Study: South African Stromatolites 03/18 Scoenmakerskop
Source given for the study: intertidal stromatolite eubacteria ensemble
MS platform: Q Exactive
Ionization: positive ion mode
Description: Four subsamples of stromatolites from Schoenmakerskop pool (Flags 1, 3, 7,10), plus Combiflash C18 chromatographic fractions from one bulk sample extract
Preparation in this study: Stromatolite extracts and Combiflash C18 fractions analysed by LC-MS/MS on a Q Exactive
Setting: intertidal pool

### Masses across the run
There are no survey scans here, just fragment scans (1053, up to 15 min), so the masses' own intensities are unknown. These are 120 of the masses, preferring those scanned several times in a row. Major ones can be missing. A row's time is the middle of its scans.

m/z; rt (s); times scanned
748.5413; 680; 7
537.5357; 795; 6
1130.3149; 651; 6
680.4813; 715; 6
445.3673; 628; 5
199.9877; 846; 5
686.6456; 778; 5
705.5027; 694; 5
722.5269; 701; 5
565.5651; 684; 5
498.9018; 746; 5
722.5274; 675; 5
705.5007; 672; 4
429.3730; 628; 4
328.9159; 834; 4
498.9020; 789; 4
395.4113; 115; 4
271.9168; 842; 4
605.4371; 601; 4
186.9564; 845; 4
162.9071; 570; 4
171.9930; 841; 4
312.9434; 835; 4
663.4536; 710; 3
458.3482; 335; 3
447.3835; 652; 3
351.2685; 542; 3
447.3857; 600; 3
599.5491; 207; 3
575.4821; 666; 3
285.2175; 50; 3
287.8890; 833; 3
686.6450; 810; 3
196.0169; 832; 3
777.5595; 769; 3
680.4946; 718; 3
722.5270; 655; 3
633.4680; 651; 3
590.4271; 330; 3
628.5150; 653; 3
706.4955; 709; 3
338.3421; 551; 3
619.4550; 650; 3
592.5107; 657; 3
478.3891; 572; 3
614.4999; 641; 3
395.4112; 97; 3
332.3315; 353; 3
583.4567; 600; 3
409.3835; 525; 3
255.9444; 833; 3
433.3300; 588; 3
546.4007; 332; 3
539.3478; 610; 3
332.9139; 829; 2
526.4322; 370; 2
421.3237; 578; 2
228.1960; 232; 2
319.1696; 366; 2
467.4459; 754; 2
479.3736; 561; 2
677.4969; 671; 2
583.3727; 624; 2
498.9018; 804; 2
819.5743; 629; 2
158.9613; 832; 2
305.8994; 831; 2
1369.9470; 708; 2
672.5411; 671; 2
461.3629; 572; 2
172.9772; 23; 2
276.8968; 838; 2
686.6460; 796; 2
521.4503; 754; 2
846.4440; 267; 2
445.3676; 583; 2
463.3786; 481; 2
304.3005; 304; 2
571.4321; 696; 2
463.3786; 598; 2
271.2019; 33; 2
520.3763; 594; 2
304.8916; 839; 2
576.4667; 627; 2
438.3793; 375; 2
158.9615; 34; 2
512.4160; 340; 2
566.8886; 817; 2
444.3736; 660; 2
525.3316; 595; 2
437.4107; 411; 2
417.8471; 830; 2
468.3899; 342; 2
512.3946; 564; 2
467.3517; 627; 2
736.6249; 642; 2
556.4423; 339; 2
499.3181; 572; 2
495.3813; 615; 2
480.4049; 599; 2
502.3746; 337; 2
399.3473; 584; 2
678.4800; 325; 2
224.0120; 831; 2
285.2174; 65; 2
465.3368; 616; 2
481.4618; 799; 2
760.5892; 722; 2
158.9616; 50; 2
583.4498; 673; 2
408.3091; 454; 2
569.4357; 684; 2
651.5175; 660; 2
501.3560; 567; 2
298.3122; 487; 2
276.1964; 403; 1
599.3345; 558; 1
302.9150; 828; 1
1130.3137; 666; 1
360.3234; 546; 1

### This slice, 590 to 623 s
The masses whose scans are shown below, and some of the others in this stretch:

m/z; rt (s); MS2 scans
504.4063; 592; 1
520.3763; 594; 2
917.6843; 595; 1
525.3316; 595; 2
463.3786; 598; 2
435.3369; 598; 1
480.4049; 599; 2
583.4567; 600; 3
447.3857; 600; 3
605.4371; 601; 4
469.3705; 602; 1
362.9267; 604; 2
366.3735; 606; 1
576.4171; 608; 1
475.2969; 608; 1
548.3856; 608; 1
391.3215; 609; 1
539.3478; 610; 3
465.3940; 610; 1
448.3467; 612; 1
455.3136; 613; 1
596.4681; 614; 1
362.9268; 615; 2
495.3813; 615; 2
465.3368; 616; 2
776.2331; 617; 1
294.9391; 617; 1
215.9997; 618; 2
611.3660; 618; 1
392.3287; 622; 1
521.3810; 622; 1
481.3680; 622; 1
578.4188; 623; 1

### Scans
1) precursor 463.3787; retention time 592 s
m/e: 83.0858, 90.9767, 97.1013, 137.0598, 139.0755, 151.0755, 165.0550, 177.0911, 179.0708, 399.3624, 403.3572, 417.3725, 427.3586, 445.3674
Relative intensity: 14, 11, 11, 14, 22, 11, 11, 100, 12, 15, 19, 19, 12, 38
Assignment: Ion formula C29H51O4+; adduct and structure open. Confidence 0.99.
Annotated peaks:
- 83.0858: C6H11+
- 97.1013: C7H13+
- 137.0598: C8H9O2+
- 139.0755: C8H11O2+
- 151.0755: C9H11O2+
- 165.0550: C9H9O3+
- 177.0911: C11H13O2+
- 179.0708: C10H11O3+
- 399.3624: C28H47O+ (loss of CH2O2 + H2O)
- 403.3572: C27H47O2+ (loss of C2H4O2)
- 417.3725: C28H49O2+ (loss of CH2O2)
- 427.3586: C29H47O2+ (loss of 2 H2O)
- 445.3674: C29H49O3+ (loss of H2O)

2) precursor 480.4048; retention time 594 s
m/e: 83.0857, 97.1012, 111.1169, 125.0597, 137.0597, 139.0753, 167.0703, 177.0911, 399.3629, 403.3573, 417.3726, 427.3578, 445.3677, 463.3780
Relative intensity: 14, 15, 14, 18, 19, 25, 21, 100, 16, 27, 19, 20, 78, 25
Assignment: Ion formula C29H54NO4+; adduct and structure open. This scan alone may not settle the call. Confidence 0.92.
Annotated peaks:
- 83.0857: C6H11+
- 97.1012: C7H13+
- 111.1169: C8H15+
- 125.0597: C7H9O2+
- 137.0597: C8H9O2+
- 139.0753: C8H11O2+
- 167.0703: C9H11O3+
- 177.0911: C11H13O2+
- 399.3629: C28H47O+
- 403.3573: C27H47O2+ (loss of C2H7NO2)
- 417.3726: C28H49O2+ (loss of CH5NO2)
- 427.3578: C29H47O2+ (loss of 2 H2O + NH3)
- 445.3677: C29H49O3+ (loss of H2O + NH3)
- 463.3780: C29H51O4+ (loss of NH3)

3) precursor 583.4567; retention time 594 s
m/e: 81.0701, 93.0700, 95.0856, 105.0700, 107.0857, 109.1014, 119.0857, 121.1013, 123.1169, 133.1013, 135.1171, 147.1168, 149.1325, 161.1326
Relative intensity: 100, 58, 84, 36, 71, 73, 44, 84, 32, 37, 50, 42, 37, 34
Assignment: Formula candidates: C34H63O7+, score 0.85. The first would be C34H62O7 as [M+H]+. If C34H63O7+: fragment formulas: 161.1326 C12H17+, 149.1325 C11H17+, 147.1168 C11H15+, 135.1171 C10H15+, 133.1013 C10H13+, 123.1169 C9H15+, 121.1013 C9H13+, 119.0857 C9H11+, 109.1014 C8H13+, 107.0857 C8H11+, 105.0700 C8H9+, 95.0856 C7H11+, 93.0700 C7H9+, 81.0701 C6H9+.

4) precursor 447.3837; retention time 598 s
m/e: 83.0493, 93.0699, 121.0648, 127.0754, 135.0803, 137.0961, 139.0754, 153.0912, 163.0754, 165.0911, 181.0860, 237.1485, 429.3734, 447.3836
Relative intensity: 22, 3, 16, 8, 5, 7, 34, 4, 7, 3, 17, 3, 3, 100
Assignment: Ion formula C29H51O3+; adduct and structure open. Confidence 1.00.
Annotated peaks:
- 83.0493: C5H7O+
- 93.0699: C7H9+
- 121.0648: C8H9O+
- 127.0754: C7H11O2+
- 135.0803: C9H11O+
- 137.0961: C9H13O+
- 139.0754: C8H11O2+
- 153.0912: C9H13O2+
- 163.0754: C10H11O2+
- 165.0911: C10H13O2+
- 181.0860: C10H13O3+
- 237.1485: C14H21O3+
- 429.3734: C29H49O2+ (loss of H2O)
- 447.3836: precursor

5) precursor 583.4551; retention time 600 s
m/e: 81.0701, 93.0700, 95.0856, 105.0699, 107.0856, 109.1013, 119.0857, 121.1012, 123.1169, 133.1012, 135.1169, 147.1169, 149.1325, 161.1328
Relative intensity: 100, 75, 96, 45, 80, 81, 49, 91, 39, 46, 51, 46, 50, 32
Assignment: Fragments with one fitting formula: 161.1328 C12H17+, 149.1325 C11H17+, 147.1169 C11H15+, 135.1169 C10H15+, 133.1012 C10H13+, 123.1169 C9H15+, 121.1012 C9H13+, 119.0857 C9H11+, 109.1013 C8H13+, 107.0856 C8H11+, 105.0699 C8H9+, 95.0856 C7H11+, 93.0700 C7H9+, 81.0701 C6H9+. Formula candidates: C34H63O7+, score 0.33.

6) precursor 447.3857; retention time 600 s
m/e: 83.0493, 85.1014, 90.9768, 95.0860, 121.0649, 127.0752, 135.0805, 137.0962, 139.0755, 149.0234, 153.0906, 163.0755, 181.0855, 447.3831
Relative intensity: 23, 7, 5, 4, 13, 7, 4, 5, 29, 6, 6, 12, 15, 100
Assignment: Ion C29H51O3+, likely [M+H]+ of C29H50O3; structure open. Confidence 0.95.
Structure candidates for C29H50O3 [M+H]+, most likely first:
- CC1=C(C)C(=O)C2(CCC(C)CCCC(C)CCCC(C)CCCC(C)C)OC2(C)C1=O (0.18)
- CC1=C(C)C2=C(CCC(C)(CCCC(C)CCCC(C)CCCC(C)C)O2)C(C)(O)C1=O (0.12)
- CC1=C(C)C(C)(O)C(=O)C2=C1OC(C)(CCCC(C)CCCC(C)CCCC(C)C)CC2 (0.07)
- none of these (0.63)
Annotated peaks:
- 83.0493: C5H7O+
- 85.1014: C6H13+
- 95.0860: C7H11+
- 121.0649: C8H9O+
- 127.0752: C7H11O2+
- 135.0805: C9H11O+
- 137.0962: C9H13O+
- 139.0755: C8H11O2+
- 153.0906: C9H13O2+
- 163.0755: C10H11O2+
- 181.0855: C10H13O3+
- 447.3831: precursor

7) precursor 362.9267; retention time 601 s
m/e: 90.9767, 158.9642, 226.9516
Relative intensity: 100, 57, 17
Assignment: Likely salt cluster ion. Confidence 0.94.

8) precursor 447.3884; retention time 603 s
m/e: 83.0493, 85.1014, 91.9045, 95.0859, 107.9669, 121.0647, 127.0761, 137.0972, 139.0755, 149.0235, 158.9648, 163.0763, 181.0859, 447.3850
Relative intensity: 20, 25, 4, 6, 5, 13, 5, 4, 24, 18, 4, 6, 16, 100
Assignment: Fragments with one fitting formula: 127.0761 C7H11O2+, 95.0859 C7H11+, 85.1014 C6H13+, 83.0493 C5H7O+.

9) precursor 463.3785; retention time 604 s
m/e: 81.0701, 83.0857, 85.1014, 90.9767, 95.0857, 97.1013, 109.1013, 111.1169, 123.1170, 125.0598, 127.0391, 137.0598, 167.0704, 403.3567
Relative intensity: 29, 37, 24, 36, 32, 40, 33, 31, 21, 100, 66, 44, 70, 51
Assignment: Ion C29H51O4+, likely [M+H]+ of C29H50O4; structure open. Confidence 0.79.
Structure candidates for C29H50O4 [M+H]+, most likely first:
- Alpha-Tocospiro A, CC(=O)C1(O)C(C)=C(C)C(=O)C12CCC(C)(CCCC(C)CCCC(C)CCCC(C)C)O2 (0.06)
- CC(=O)C12OC(C)(CCCC(C)CCCC(C)CCCC(C)C)CCC1(O)C(=O)C(C)=C2C (0.05)
- CC1=C(C)C(=O)C2(CCC(C)(O)CCCC(C)CCCC(C)CCCC(C)C)OC2(C)C1=O (0.05)
- none of these (0.84)
Annotated peaks:
- 81.0701: C6H9+
- 83.0857: C6H11+
- 85.1014: C6H13+
- 95.0857: C7H11+
- 97.1013: C7H13+
- 109.1013: C8H13+
- 111.1169: C8H15+
- 123.1170: C9H15+
- 125.0598: C7H9O2+
- 127.0391: C6H7O3+
- 137.0598: C8H9O2+
- 167.0704: C9H11O3+
- 403.3567: C27H47O2+ (loss of C2H4O2)

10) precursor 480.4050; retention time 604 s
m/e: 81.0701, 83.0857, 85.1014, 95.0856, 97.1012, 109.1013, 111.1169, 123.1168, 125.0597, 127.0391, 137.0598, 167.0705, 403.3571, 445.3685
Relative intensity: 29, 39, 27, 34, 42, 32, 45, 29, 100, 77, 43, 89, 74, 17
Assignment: Appears at about the same time as scan 9, and the two masses fit one molecule, C29H50O4, as [M+H]+ there and [M+NH4]+ here. That would make the ion C29H54NO4+.
Structure candidates for C29H50O4 [M+NH4]+, most likely first:
- Alpha-Tocospiro A, CC(=O)C1(O)C(C)=C(C)C(=O)C12CCC(C)(CCCC(C)CCCC(C)CCCC(C)C)O2 (0.34)
- none of these (0.66)
Annotated peaks:
- 81.0701: C6H9+
- 83.0857: C6H11+
- 85.1014: C6H13+
- 95.0856: C7H11+
- 97.1012: C7H13+
- 109.1013: C8H13+
- 111.1169: C8H15+
- 123.1168: C9H15+
- 125.0597: C7H9O2+
- 127.0391: C6H7O3+
- 137.0598: C8H9O2+
- 167.0705: C9H11O3+
- 403.3571: C27H47O2+ (loss of C2H7NO2)
- 445.3685: C29H49O3+ (loss of H2O + NH3)

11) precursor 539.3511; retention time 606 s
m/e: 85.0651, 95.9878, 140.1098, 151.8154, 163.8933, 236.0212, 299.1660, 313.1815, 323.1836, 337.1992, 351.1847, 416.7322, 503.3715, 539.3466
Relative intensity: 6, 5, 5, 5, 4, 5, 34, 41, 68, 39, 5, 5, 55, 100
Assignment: Fragments with one fitting formula: 85.0651 C5H9O+.

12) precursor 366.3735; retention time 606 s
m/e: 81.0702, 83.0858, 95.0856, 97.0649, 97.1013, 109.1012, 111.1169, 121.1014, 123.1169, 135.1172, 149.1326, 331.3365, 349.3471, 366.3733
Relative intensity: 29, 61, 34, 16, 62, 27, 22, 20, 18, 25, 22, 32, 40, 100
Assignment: Ion C24H48NO+, likely [M+H]+ of C24H47NO; structure open. Confidence 0.92. Likely class: Fatty Acyls.
Annotated peaks:
- 81.0702: C6H9+
- 83.0858: C6H11+
- 95.0856: C7H11+
- 97.0649: C6H9O+
- 97.1013: C7H13+
- 109.1012: C8H13+
- 111.1169: C8H15+
- 121.1014: C9H13+
- 123.1169: C9H15+
- 135.1172: C10H15+
- 149.1326: C11H17+
- 331.3365: C24H43+ (loss of H2O + NH3)
- 349.3471: C24H45O+ (loss of NH3)
- 366.3733: precursor

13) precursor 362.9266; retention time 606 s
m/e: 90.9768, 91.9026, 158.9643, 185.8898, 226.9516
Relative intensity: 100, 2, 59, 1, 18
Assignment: Likely salt cluster ion. Confidence 0.80.

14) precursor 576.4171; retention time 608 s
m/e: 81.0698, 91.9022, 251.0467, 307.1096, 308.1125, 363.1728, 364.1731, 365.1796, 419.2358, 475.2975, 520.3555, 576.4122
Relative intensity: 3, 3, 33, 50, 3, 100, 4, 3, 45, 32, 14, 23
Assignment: Neutral losses: C4H8 to 520.3555. Formula candidates: C34H59NO4P+, score 0.23.

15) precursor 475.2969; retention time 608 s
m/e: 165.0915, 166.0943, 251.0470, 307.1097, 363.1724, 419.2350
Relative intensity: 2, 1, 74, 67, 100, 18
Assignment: Ion C28H44O4P+, likely [M+H]+ of C28H43O4P; structure open. Confidence 0.99. Likely class: Organic phosphoric acids and derivatives.
Structure candidates for C28H43O4P [M+H]+, most likely first:
- bis(2,4-ditert-butylphenyl) hydrogen phosphate, CC(C)(C)c1ccc(OP(=O)(O)Oc2ccc(C(C)(C)C)cc2C(C)(C)C)c(C(C)(C)C)c1 (0.39)
- none of these (0.61)
Annotated peaks:
- 251.0470: C12H12O4P+
- 307.1097: C16H20O4P+
- 363.1724: C20H28O4P+
- 419.2350: C24H36O4P+ (loss of C4H8)

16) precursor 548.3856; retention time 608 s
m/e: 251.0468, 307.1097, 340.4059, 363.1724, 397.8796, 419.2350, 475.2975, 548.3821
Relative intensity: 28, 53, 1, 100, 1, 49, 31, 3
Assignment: Ion C32H55NO4P+, likely [M+NH4]+ of C32H51O4P; structure open. Confidence 0.84.
Structure candidates for C32H51O4P [M+NH4]+, most likely first:
- CCCCOP(=O)(Oc1ccc(C(C)(C)C)cc1C(C)(C)C)Oc1ccc(C(C)(C)C)cc1C(C)(C)C (in silico) (0.13)
- none of these (0.87)
Annotated peaks:
- 251.0468: C12H12O4P+
- 307.1097: C16H20O4P+
- 363.1724: C20H28O4P+
- 419.2350: C24H36O4P+
- 475.2975: C28H44O4P+ (loss of C4H11N)
- 548.3821: precursor

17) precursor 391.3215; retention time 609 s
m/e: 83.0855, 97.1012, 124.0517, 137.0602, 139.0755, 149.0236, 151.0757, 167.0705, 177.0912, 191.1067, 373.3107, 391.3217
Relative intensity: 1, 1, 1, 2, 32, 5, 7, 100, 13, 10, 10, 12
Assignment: Ion C25H43O3+, likely [M+H]+ of C25H42O3; structure open. Confidence 0.89.
Structure candidates for C25H42O3 [M+H]+, most likely first:
- CCCCCCCCCCCCCCCCCC1=C(C)C(=O)C=C(OC)C1=O (in silico) (0.13)
- none of these (0.87)
Annotated peaks:
- 139.0755: C8H11O2+
- 151.0757: C9H11O2+
- 167.0705: C9H11O3+
- 177.0912: C11H13O2+
- 191.1067: C12H15O2+
- 373.3107: C25H41O2+ (loss of H2O)
- 391.3217: precursor

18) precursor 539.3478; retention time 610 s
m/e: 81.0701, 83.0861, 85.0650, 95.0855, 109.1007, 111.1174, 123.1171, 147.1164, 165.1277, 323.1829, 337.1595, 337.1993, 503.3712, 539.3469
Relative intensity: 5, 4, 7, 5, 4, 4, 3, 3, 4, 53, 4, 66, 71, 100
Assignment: Neutral losses: HCl to 503.3712. Fragments with one fitting formula: 165.1277 C11H17O+, 111.1174 C8H15+, 109.1007 C8H13+, 95.0855 C7H11+, 85.0650 C5H9O+, 83.0861 C6H11+, 81.0701 C6H9+.

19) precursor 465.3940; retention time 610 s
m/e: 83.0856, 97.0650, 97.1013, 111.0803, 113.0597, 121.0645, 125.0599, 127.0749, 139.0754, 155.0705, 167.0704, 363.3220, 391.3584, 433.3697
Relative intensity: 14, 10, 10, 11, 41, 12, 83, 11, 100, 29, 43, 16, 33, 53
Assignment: Best ion formula, uncertain: C29H53O4+. Confidence 0.53.
Annotated peaks:
- 83.0856: C6H11+
- 97.0650: C6H9O+
- 97.1013: C7H13+
- 111.0803: C7H11O+
- 113.0597: C6H9O2+
- 121.0645: C8H9O+
- 125.0599: C7H9O2+
- 127.0749: C7H11O2+
- 139.0754: C8H11O2+
- 155.0705: C8H11O3+
- 167.0704: C9H11O3+
- 391.3584: C26H47O2+ (loss of C3H6O2)
- 433.3697: C28H49O3+ (loss of CH4O)

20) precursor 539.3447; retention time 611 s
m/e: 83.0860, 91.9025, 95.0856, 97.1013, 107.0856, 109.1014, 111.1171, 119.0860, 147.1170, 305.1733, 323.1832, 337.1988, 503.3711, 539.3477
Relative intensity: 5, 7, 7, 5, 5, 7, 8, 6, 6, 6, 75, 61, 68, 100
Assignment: Fragments with one fitting formula: 147.1170 C11H15+, 119.0860 C9H11+, 111.1171 C8H15+, 109.1014 C8H13+, 107.0856 C8H11+, 97.1013 C7H13+, 95.0856 C7H11+, 83.0860 C6H11+.

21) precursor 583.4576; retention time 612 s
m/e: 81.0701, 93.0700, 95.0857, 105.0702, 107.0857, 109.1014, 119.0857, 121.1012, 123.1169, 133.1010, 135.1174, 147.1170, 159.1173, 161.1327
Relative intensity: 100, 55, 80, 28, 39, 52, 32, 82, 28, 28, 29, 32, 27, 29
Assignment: Formula candidates: C34H63O7+, score 0.86. The first would be C34H62O7 as [M+H]+. If C34H63O7+: peaks explained: 161.1327 C12H17+, 159.1173 C12H15+, 147.1170 C11H15+, 135.1174 C10H15+, 133.1010 C10H13+, 123.1169 C9H15+, 121.1012 C9H13+, 119.0857 C9H11+, 109.1014 C8H13+, 107.0857 C8H11+, 105.0702 C8H9+, 95.0857 C7H11+, 93.0700 C7H9+, 81.0701 C6H9+.

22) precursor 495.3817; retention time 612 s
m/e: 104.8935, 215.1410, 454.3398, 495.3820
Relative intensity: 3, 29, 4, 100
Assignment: Best ion formula, uncertain: C31H52NaO3+. Confidence 0.59.
Annotated peaks:
- 215.1410: C13H20NaO+
- 454.3398: C28H47NaO3+•
- 495.3820: precursor

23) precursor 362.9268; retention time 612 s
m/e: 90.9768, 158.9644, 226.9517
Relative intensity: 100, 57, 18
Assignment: Likely salt cluster ion. Confidence 0.80.

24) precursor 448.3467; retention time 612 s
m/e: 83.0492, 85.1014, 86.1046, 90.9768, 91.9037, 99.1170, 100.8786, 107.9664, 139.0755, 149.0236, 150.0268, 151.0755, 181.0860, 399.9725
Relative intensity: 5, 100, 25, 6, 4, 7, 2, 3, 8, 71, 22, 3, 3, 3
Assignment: Fragments with one fitting formula: 99.1170 C7H15+, 85.1014 C6H13+, 83.0492 C5H7O+.

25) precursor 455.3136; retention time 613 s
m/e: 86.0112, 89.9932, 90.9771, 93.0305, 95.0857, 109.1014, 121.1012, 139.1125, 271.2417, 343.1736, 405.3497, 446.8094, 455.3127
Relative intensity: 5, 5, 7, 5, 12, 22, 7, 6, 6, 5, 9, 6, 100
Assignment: Fragments with one fitting formula: 139.1125 C9H15O+, 121.1012 C9H13+, 109.1014 C8H13+, 95.0857 C7H11+.

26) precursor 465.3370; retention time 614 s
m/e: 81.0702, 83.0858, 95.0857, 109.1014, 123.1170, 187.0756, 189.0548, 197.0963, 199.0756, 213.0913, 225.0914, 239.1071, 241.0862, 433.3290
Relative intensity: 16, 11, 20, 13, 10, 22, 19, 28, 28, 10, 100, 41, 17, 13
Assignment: Best ion formula, uncertain: C31H45O3+. Confidence 0.89. Likely class: Prenol lipids.
Structure candidates, most likely first:
- CC(C)=CCCC(C)CCCC(C)CCCC(C)=CCC12OC1(C)C(=O)c1ccccc1C2=O as [M+H]+ (in silico) (0.10)
- CC(=CC(O)C12OC1(C)C(=O)c1ccccc1C2=O)CCCC(C)CCCC(C)CCCC(C)C as [M+H-H2O]+ (0.03)
- none of these (0.87)
Annotated peaks:
- 81.0702: C6H9+
- 83.0858: C6H11+
- 95.0857: C7H11+
- 109.1014: C8H13+
- 123.1170: C9H15+
- 187.0756: C12H11O2+
- 189.0548: C11H9O3+
- 197.0963: C14H13O+
- 199.0756: C13H11O2+
- 213.0913: C14H13O2+
- 225.0914: C15H13O2+
- 239.1071: C16H15O2+
- 241.0862: C15H13O3+

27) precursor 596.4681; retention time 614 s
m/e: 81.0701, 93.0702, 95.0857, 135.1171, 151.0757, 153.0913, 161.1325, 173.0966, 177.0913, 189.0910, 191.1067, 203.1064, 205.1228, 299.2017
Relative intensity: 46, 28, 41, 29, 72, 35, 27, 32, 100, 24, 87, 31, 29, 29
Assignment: Best ion formula, uncertain: C38H62NO4+. Confidence 0.53.
Annotated peaks:
- 81.0701: C6H9+
- 93.0702: C7H9+
- 95.0857: C7H11+
- 135.1171: C10H15+
- 151.0757: C9H11O2+
- 153.0913: C9H13O2+
- 161.1325: C12H17+
- 173.0966: C12H13O+
- 177.0913: C11H13O2+
- 189.0910: C12H13O2+
- 191.1067: C12H15O2+
- 203.1064: C13H15O2+
- 205.1228: C13H17O2+
- 299.2017: C20H27O2+

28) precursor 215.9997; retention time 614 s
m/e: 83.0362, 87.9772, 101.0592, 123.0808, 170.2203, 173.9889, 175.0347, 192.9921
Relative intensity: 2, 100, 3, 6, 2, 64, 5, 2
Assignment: Neutral losses: C2H2O to 173.9889.

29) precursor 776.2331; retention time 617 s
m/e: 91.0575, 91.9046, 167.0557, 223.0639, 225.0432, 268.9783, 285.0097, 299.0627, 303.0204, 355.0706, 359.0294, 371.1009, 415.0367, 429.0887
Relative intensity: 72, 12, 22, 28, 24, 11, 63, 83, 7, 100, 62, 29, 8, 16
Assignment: Likely siloxane background ion. Confidence 0.95.

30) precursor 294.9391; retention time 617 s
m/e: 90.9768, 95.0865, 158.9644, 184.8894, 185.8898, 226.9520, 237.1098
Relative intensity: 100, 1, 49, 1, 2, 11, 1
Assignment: Likely salt cluster ion. Confidence 0.80.

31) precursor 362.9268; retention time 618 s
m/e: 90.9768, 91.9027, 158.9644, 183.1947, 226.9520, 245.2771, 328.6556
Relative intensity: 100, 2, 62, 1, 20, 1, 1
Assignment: Likely salt cluster ion. Confidence 0.80.

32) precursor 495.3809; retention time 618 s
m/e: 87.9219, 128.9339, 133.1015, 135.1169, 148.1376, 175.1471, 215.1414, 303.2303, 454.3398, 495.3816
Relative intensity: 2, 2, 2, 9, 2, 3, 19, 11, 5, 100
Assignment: Best ion formula, uncertain: C31H52NaO3+. Confidence 0.71.
Annotated peaks:
- 133.1015: C10H13+
- 135.1169: C10H15+
- 215.1414: C13H20NaO+
- 303.2303: C18H32NaO2+
- 454.3398: C28H47NaO3+•
- 495.3816: precursor

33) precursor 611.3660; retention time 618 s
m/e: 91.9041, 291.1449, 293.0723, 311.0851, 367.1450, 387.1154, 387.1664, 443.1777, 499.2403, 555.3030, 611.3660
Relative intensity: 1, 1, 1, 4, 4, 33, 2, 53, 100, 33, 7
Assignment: Best ion formula, uncertain: C40H52O3P+. Confidence 0.66. Likely class: Benzene and substituted derivatives.
Structure candidates for C40H51O3P [M+H]+, most likely first:
- CC(C)(C)c1ccc(OP(Oc2ccc(-c3ccccc3)cc2)Oc2ccc(C(C)(C)C)cc2C(C)(C)C)c(C(C)(C)C)c1 (in silico) (0.10)
- none of these (0.90)
Annotated peaks:
- 367.1450: C22H24O3P+
- 387.1154: C24H20O3P+
- 443.1777: C28H28O3P+
- 499.2403: C32H36O3P+
- 555.3030: C36H44O3P+ (loss of C4H8)
- 611.3660: precursor

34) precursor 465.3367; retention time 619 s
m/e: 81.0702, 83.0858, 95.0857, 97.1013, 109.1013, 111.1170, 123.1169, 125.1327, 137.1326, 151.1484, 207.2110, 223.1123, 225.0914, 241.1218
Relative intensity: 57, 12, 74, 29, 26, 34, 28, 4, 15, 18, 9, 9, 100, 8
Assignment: Best ion formula, uncertain: C31H45O3+. This scan alone may not settle the call. Confidence 0.83.
Annotated peaks:
- 81.0702: C6H9+
- 83.0858: C6H11+
- 95.0857: C7H11+
- 97.1013: C7H13+
- 109.1013: C8H13+
- 111.1170: C8H15+
- 123.1169: C9H15+
- 125.1327: C9H17+
- 137.1326: C10H17+
- 151.1484: C11H19+
- 207.2110: C15H27+
- 223.1123: C16H15O+
- 225.0914: C15H13O2+
- 241.1218: C16H17O2+

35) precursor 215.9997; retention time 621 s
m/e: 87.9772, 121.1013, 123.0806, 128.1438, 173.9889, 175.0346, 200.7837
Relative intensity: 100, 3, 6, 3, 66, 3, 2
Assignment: Neutral losses: C2H2O to 173.9889.

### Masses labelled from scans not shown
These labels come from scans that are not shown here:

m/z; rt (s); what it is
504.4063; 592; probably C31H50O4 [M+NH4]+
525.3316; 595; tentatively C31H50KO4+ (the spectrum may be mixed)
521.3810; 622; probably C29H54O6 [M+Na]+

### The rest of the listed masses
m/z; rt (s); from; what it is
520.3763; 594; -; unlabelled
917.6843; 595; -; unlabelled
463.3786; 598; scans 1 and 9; probably C29H50O4 [M+H]+
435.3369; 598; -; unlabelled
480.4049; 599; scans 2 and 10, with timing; probably [M+NH4]+ of the molecule that gives 463.3786 (C29H50O4)
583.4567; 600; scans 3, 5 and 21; unlabelled
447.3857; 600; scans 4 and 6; probably C29H50O3 [M+H]+
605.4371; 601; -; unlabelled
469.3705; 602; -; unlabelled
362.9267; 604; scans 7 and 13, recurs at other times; probably a salt cluster ion (perhaps background, or a peak's tail)
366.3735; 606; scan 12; probably C24H47NO [M+H]+
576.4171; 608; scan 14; unlabelled
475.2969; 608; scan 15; probably C28H43O4P [M+H]+
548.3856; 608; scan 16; probably C32H51O4P [M+NH4]+
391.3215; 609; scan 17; probably C25H42O3 [M+H]+
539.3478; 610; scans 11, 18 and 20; unlabelled
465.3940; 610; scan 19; tentatively C29H53O4+
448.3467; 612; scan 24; unlabelled
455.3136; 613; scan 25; unlabelled
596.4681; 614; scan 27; tentatively C38H62NO4+
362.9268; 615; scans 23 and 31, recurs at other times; probably a salt cluster ion (perhaps background, or a peak's tail)
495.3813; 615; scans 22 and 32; tentatively C31H52NaO3+
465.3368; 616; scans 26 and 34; tentatively C31H45O3+
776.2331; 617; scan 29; probably a siloxane background ion
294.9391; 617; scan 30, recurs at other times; probably a salt cluster ion (perhaps background, or a peak's tail)
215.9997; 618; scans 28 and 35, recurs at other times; unlabelled (perhaps background, or a peak's tail)
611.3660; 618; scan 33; tentatively C40H52O3P+
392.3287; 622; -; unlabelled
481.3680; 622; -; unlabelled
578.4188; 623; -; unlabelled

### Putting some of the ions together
- At 598 s, 2 masses probably come from one molecule, C29H50O4: 463.3786 [M+H]+ and 480.4049 [M+NH4]+.